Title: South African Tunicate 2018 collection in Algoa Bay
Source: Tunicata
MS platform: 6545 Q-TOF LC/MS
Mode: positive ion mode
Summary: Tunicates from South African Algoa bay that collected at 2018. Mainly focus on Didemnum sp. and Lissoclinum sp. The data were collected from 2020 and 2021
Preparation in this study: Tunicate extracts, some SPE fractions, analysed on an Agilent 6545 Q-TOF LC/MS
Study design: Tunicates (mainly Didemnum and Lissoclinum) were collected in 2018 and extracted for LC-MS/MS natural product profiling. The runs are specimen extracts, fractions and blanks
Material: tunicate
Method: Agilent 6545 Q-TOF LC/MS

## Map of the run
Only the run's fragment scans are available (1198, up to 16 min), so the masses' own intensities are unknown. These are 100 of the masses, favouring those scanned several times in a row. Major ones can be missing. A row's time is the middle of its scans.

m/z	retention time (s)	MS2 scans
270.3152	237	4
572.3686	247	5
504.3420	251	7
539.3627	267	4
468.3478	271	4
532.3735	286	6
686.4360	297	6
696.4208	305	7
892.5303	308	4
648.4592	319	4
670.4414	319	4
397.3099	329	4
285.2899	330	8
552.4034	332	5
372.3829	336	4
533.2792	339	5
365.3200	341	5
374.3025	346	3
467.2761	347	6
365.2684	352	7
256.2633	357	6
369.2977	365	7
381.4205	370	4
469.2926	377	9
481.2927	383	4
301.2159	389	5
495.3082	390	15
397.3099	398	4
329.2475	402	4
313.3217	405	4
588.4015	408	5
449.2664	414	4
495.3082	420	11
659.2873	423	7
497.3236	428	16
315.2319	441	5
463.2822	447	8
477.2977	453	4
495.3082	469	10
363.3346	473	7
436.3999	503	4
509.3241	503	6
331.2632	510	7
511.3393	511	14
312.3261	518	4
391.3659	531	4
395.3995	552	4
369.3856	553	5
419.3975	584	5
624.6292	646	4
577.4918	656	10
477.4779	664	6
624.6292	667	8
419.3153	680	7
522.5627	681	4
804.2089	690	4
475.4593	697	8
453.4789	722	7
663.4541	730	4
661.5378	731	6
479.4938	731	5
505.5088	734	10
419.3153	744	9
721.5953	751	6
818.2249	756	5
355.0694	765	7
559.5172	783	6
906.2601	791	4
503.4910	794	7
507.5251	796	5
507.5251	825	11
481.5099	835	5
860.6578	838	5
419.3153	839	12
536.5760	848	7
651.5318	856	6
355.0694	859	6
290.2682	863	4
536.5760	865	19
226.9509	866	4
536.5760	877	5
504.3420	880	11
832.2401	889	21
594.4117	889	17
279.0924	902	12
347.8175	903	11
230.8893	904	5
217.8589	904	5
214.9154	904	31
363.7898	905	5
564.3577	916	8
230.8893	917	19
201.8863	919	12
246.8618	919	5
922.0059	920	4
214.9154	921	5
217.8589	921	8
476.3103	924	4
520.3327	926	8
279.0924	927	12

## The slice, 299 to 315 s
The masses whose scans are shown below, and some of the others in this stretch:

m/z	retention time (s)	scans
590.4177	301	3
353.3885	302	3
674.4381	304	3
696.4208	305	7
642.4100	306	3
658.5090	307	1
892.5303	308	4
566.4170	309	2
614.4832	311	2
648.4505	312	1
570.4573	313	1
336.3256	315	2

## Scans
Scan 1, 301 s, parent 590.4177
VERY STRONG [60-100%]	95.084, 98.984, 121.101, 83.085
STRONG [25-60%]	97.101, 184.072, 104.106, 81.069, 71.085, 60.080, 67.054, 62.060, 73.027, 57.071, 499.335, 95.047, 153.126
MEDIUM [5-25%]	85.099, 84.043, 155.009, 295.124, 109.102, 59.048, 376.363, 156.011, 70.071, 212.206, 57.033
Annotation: Lipid: LPC 23:2 (C31H60NO7P, [M+H]+). The chain is known only by its carbons and double bonds.
Peak formulas, by exact mass: 184.072 = C5H15NO4P+; 155.009 = C3H8O5P+; 153.126 = C10H17O+; 121.101 = C9H13+; 104.106 = C5H14NO+; 98.984 = H4O4P+; 97.101 = C7H13+; 95.084 = C7H11+; 84.043 = C4H6NO+; 83.085 = C6H11+; 81.069 = C6H9+; 73.027 = C3H5O2+; 71.085 = C5H11+; 67.054 = C5H7+; 62.060 = C2H8NO+; 60.080 = C3H10N+; 57.071 = C4H9+; 57.033 = C3H5O+

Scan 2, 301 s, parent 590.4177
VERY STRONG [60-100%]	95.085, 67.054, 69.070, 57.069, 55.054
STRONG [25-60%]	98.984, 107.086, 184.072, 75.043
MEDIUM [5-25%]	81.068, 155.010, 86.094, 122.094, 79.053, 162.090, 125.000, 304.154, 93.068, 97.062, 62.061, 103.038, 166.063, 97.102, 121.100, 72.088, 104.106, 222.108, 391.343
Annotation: Low-mass fragments fit 121.100 C9H13+, 104.106 C5H14NO+, 103.038 C4H7O3+, 95.085 C7H11+, 93.068 C7H9+, 79.053 C6H7+, 75.043 C3H7O2+, 69.070 C5H9+, 67.054 C5H7+, 57.069 C4H9+, 55.054 C4H7+.

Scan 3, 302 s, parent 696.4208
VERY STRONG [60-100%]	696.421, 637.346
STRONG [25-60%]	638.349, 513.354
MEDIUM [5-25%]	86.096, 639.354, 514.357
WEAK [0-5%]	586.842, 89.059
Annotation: C35H64NNaO9P+; most likely C35H64NO9P as [M+Na]+. No structure assigned. (p = 0.72).
Candidates for C35H64NO9P [M+Na]+, with the chance of each: CCCCCCCCCCCCCCCC(=O)OCC(COP(=O)([O-])OCC[N+](C)(C)C)OC(=O)CCCCCCc1ccco1 (in silico): 6%; none of these: 94%
Peak formulas, by exact mass: 696.421 = precursor; 637.346 = C32H55NaO9P+ (loss of C3H9N); 86.096 = C5H12N+

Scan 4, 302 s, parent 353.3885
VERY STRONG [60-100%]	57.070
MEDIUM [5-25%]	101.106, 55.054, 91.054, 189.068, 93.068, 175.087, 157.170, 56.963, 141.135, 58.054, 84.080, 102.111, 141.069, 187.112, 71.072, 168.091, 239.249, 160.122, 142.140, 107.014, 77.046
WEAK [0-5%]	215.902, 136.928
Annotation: Low-mass fragments fit 141.069 C11H9+, 101.106 C5H13N2+, 91.054 C7H7+, 84.080 C5H10N+, 57.070 C4H9+, 55.054 C4H7+. Ranked ion formulas (unconfirmed): C23H49N2+, score 0.17.

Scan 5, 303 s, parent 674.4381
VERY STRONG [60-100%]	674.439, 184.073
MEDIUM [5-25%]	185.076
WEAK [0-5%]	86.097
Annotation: Elutes with scan 3, and the two masses fit one molecule, C35H64NO9P, as [M+Na]+ there and [M+H]+ here. The ion is then C35H65NO9P+.
Peak formulas, by exact mass: 674.439 = precursor; 184.073 = C5H15NO4P+

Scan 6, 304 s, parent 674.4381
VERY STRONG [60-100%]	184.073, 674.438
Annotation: Comes out with scan 3, and together they fit one molecule, C35H64NO9P, as [M+Na]+ there and [M+H]+ here. The ion is then C35H65NO9P+.
Peak formulas, by exact mass: 674.438 = precursor; 184.073 = C5H15NO4P+

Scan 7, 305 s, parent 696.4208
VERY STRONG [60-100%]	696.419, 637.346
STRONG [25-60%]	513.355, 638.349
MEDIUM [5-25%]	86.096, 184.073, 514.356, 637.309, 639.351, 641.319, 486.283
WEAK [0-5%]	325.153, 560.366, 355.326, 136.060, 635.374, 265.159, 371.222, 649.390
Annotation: C35H64NNaO9P+; most likely C35H64NO9P as [M+Na]+. No structure assigned. (p = 0.71).
Candidates for C35H64NO9P [M+Na]+, with the chance of each: CCCCCCCCCCCCCCCC(=O)OCC(COP(=O)([O-])OCC[N+](C)(C)C)OC(=O)CCCCCCc1ccco1 (in silico): 6%; none of these: 94%
Peak formulas, by exact mass: 696.419 = precursor; 637.346 = C32H55NaO9P+ (loss of C3H9N); 325.153 = C15H27NaO4P+; 136.060 = C4H10NO4+; 86.096 = C5H12N+

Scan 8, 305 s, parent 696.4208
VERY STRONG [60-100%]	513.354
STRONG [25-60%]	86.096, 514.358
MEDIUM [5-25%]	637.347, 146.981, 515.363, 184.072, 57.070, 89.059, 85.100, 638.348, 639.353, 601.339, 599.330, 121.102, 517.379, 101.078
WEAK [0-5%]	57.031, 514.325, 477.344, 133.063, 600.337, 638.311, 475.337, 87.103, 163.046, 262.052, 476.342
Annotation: Best ion formula, uncertain: C35H64NNaO9P+. (p = 0.76).
Candidates for C35H64NO9P [M+Na]+, with the chance of each: CCCCCCCCCCCCCCCC(=O)OCC(COP(=O)([O-])OCC[N+](C)(C)C)OC(=O)CCCCCCc1ccco1 (in silico): 6%; none of these: 94%
Peak formulas, by exact mass: 637.347 = C32H55NaO9P+ (loss of C3H9N); 517.379 = C32H54O3P+; 477.344 = C27H51NaO3P+; 146.981 = C2H5NaO4P+; 133.063 = C9H9O+; 86.096 = C5H12N+; 85.100 = C6H13+; 57.070 = C4H9+

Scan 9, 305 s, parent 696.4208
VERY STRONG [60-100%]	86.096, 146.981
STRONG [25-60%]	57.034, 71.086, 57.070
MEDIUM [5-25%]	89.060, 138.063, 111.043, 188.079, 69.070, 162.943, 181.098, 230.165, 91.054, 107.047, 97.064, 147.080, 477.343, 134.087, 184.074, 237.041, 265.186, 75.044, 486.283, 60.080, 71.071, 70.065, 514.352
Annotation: C35H64NNaO9P+; most likely C35H64NO9P as [M+Na]+. No structure assigned. A better scan would help confirm this. (p = 0.71).
Peak formulas, by exact mass: 477.343 = C27H51NaO3P+; 188.079 = C10H13NaO2+•; 147.080 = C10H11O+; 146.981 = C2H5NaO4P+; 111.043 = C6H7O2+; 107.047 = C5H8NaO+; 97.064 = C6H9O+; 91.054 = C7H7+; 86.096 = C5H12N+; 75.044 = C3H7O2+; 71.086 = C5H11+; 70.065 = C4H8N+; 69.070 = C5H9+; 60.080 = C3H10N+; 57.070 = C4H9+; 57.034 = C3H5O+

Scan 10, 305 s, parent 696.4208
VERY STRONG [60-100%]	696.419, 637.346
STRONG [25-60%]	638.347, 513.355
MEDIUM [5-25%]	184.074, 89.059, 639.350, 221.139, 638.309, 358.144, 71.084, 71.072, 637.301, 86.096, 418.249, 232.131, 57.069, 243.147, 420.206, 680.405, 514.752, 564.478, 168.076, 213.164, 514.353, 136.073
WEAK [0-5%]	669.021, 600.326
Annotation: C35H64NNaO9P+; most likely C35H64NO9P as [M+Na]+. No structure assigned. A better scan would help confirm this. (p = 0.71).
Peak formulas, by exact mass: 696.419 = precursor; 637.346 = C32H55NaO9P+ (loss of C3H9N); 232.131 = C14H18NO2+; 213.164 = C16H21+; 136.073 = C6H11NNaO+; 86.096 = C5H12N+; 57.069 = C4H9+

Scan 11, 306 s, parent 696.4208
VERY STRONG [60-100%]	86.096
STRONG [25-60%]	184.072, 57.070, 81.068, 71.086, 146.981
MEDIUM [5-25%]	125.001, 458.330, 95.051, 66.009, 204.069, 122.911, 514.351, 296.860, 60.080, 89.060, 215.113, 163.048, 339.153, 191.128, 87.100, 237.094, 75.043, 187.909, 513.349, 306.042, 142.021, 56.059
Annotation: Best ion formula, uncertain: C35H64NNaO9P+. (p = 0.87). Likely class: Glycerophospholipids. This ion alone may not settle the call.
Peak formulas, by exact mass: 514.351 = C30H52NaO3P+•; 513.349 = C32H50O3P+; 191.128 = C9H19O4+; 163.048 = C4H13NaO3P+; 146.981 = C2H5NaO4P+; 86.096 = C5H12N+; 75.043 = C3H7O2+; 71.086 = C5H11+; 60.080 = C3H10N+; 57.070 = C4H9+

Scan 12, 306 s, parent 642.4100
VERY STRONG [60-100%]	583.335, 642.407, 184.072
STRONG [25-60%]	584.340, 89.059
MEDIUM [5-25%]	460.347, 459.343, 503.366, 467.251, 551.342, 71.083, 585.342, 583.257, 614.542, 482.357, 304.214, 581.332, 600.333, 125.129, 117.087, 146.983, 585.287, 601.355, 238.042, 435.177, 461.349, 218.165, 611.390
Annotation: Likely the lipid PC 24:1 (C32H62NO8P, [M+Na]+). (p = 0.75).
Peak formulas, by exact mass: 642.407 = precursor; 583.335 = C29H53NaO8P+ (loss of C3H9N); 551.342 = C29H53NaO6P+ (loss of C3H9NO2); 503.366 = C29H52NaO5+; 467.251 = C23H41NaO6P+; 146.983 = C4H4O4P+

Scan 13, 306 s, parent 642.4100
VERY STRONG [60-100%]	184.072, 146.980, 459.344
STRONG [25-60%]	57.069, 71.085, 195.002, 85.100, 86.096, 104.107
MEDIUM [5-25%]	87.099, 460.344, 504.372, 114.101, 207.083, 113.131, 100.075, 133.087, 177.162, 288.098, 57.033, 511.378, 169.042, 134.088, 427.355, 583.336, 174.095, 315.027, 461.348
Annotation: Best ion formula, uncertain: C32H62NNaO8P+. A better scan would help confirm this. (p = 0.73).
Peak formulas, by exact mass: 583.336 = C29H53NaO8P+ (loss of C3H9N); 511.378 = C29H54NO4P+•; 504.372 = C31H53O3P+•; 427.355 = C29H47O2+; 195.002 = C3H9NaO6P+; 177.162 = C13H21+; 146.980 = C2H5NaO4P+; 113.131 = C8H17+; 104.107 = C5H14NO+; 100.075 = C5H10NO+; 86.096 = C5H12N+; 85.100 = C6H13+; 71.085 = C5H11+; 57.069 = C4H9+; 57.033 = C3H5O+

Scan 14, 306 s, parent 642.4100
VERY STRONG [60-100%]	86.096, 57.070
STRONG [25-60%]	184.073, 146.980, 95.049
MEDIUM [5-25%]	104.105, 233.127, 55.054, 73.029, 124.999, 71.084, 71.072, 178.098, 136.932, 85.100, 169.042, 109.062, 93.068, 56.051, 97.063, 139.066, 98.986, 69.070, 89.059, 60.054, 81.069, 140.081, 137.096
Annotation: Tentatively the lipid PC 24:1 (C32H62NO8P, [M+Na]+). A better scan would help confirm this. (p = 0.69).
Peak formulas, by exact mass: 233.127 = C9H23NaO3P+; 146.980 = C2H5NaO4P+; 137.096 = C9H13O+; 109.062 = C5H10NaO+; 95.049 = C6H7O+; 86.096 = C5H12N+; 85.100 = C6H13+; 81.069 = C6H9+; 69.070 = C5H9+; 57.070 = C4H9+; 55.054 = C4H7+

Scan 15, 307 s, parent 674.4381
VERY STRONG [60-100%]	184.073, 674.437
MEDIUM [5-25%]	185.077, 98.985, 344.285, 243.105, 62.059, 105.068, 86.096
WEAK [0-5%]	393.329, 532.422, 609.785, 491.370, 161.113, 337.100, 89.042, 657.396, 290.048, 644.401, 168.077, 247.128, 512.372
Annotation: Comes out with scan 3, and together they fit one molecule, C35H64NO9P, as [M+Na]+ there and [M+H]+ here. So this ion is probably C35H65NO9P+.
Peak formulas, by exact mass: 674.437 = precursor; 184.073 = C5H15NO4P+; 86.096 = C5H12N+; 62.059 = C2H8NO+

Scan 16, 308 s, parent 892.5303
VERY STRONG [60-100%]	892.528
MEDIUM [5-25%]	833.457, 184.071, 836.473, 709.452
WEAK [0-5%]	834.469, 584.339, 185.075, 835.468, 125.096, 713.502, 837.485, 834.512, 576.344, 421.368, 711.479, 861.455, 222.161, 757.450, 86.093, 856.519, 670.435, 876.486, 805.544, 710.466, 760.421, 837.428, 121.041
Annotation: Best ion formula, uncertain: C46H80NNaO12P+. (p = 0.66).
Peak formulas, by exact mass: 892.528 = precursor; 836.473 = C43H74NaO12P+•; 835.468 = C43H73NaO12P+ (loss of C3H7N); 833.457 = C43H71NaO12P+ (loss of C3H9N); 670.435 = C34H66NNaO8P+; 576.344 = C32H51NO6P+; 125.096 = C8H13O+

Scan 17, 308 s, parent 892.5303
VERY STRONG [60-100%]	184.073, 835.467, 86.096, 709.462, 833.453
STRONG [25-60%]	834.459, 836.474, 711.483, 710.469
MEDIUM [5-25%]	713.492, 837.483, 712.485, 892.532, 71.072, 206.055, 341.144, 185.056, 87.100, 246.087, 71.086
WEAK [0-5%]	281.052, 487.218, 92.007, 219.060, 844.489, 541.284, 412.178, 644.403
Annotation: Best ion formula, uncertain: C46H80NNaO12P+. (p = 0.71). Likely class: Glycerophospholipids.
Peak formulas, by exact mass: 892.532 = precursor; 836.474 = C43H74NaO12P+•; 835.467 = C43H73NaO12P+ (loss of C3H7N); 834.459 = C43H72NaO12P+•; 833.453 = C43H71NaO12P+ (loss of C3H9N); 206.055 = C12H9NNaO+; 86.096 = C5H12N+; 71.086 = C5H11+

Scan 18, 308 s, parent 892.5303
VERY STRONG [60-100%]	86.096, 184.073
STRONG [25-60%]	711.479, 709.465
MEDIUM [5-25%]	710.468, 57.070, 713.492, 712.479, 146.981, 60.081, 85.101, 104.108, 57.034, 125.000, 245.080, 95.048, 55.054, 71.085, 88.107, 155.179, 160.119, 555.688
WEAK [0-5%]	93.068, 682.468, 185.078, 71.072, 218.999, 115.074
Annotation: Best ion formula, uncertain: C46H80NNaO12P+. A better scan would help confirm this. (p = 0.70).
Candidates for C46H80NO12P [M+Na]+, with the chance of each: CCC=CCC(C=CC1C2CC(OO2)C1CC=CCCCC(=O)OC(COC(=O)CCCCCCCC=CCCCCCCCC)COP(=O)([O-])OCC[N+](C)(C)C)OO: 8%; CCC=CCC=CCC=CCCCCCCCC(=O)OCC(COP(=O)([O-])OCC[N+](C)(C)C)OC(=O)CCCCC(=O)CC1C(O)CC(O)C1C=CC(O)CCCCC: 3%; none of these: 89%
Peak formulas, by exact mass: 245.080 = C14H13O4+; 155.179 = C11H23+; 146.981 = C2H5NaO4P+; 115.074 = C6H11O2+; 95.048 = C6H7O+; 86.096 = C5H12N+; 85.101 = C6H13+; 71.085 = C5H11+; 60.081 = C3H10N+; 57.070 = C4H9+; 57.034 = C3H5O+; 55.054 = C4H7+

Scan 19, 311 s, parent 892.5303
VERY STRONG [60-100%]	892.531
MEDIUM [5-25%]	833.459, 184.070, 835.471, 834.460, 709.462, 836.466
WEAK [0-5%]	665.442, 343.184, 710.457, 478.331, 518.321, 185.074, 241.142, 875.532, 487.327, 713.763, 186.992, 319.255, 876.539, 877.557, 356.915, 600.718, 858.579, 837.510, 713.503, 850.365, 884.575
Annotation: Best ion formula, uncertain: C46H80NNaO12P+. (p = 0.59).
Peak formulas, by exact mass: 892.531 = precursor; 836.466 = C42H72NNaO12P+ (loss of C4H8); 835.471 = C43H73NaO12P+ (loss of C3H7N); 487.327 = C28H49NaO3P+; 478.331 = C31H44NO3+; 241.142 = C13H21O4+

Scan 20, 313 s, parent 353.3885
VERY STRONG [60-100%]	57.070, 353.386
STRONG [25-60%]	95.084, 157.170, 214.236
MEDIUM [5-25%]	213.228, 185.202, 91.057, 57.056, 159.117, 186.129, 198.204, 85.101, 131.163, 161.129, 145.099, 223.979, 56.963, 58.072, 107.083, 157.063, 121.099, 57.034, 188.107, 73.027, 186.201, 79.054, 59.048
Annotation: Low-mass fragments fit 157.170 C9H21N2+, 85.101 C6H13+, 79.054 C6H7+, 73.027 C3H5O2+, 59.048 C3H7O+, 57.070 C4H9+, 57.034 C3H5O+.

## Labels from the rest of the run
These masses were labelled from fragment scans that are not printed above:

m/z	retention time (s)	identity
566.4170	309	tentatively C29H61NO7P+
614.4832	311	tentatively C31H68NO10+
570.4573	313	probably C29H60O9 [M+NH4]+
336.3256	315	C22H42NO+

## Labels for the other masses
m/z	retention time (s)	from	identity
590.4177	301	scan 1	LPC 23:2, C31H60NO7P [M+H]+
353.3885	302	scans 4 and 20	no label
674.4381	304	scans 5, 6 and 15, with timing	probably [M+H]+ of the molecule that gives 696.4208 (C35H64NO9P)
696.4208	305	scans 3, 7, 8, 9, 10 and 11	probably C35H64NO9P [M+Na]+
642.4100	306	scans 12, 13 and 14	likely PC 24:1, C32H62NO8P [M+Na]+
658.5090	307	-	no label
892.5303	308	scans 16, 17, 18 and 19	tentatively C46H80NNaO12P+
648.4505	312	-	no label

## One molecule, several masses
- At 305 s, 2 masses probably come from one molecule, C35H64NO9P: 696.4208 [M+Na]+ and 674.4381 [M+H]+.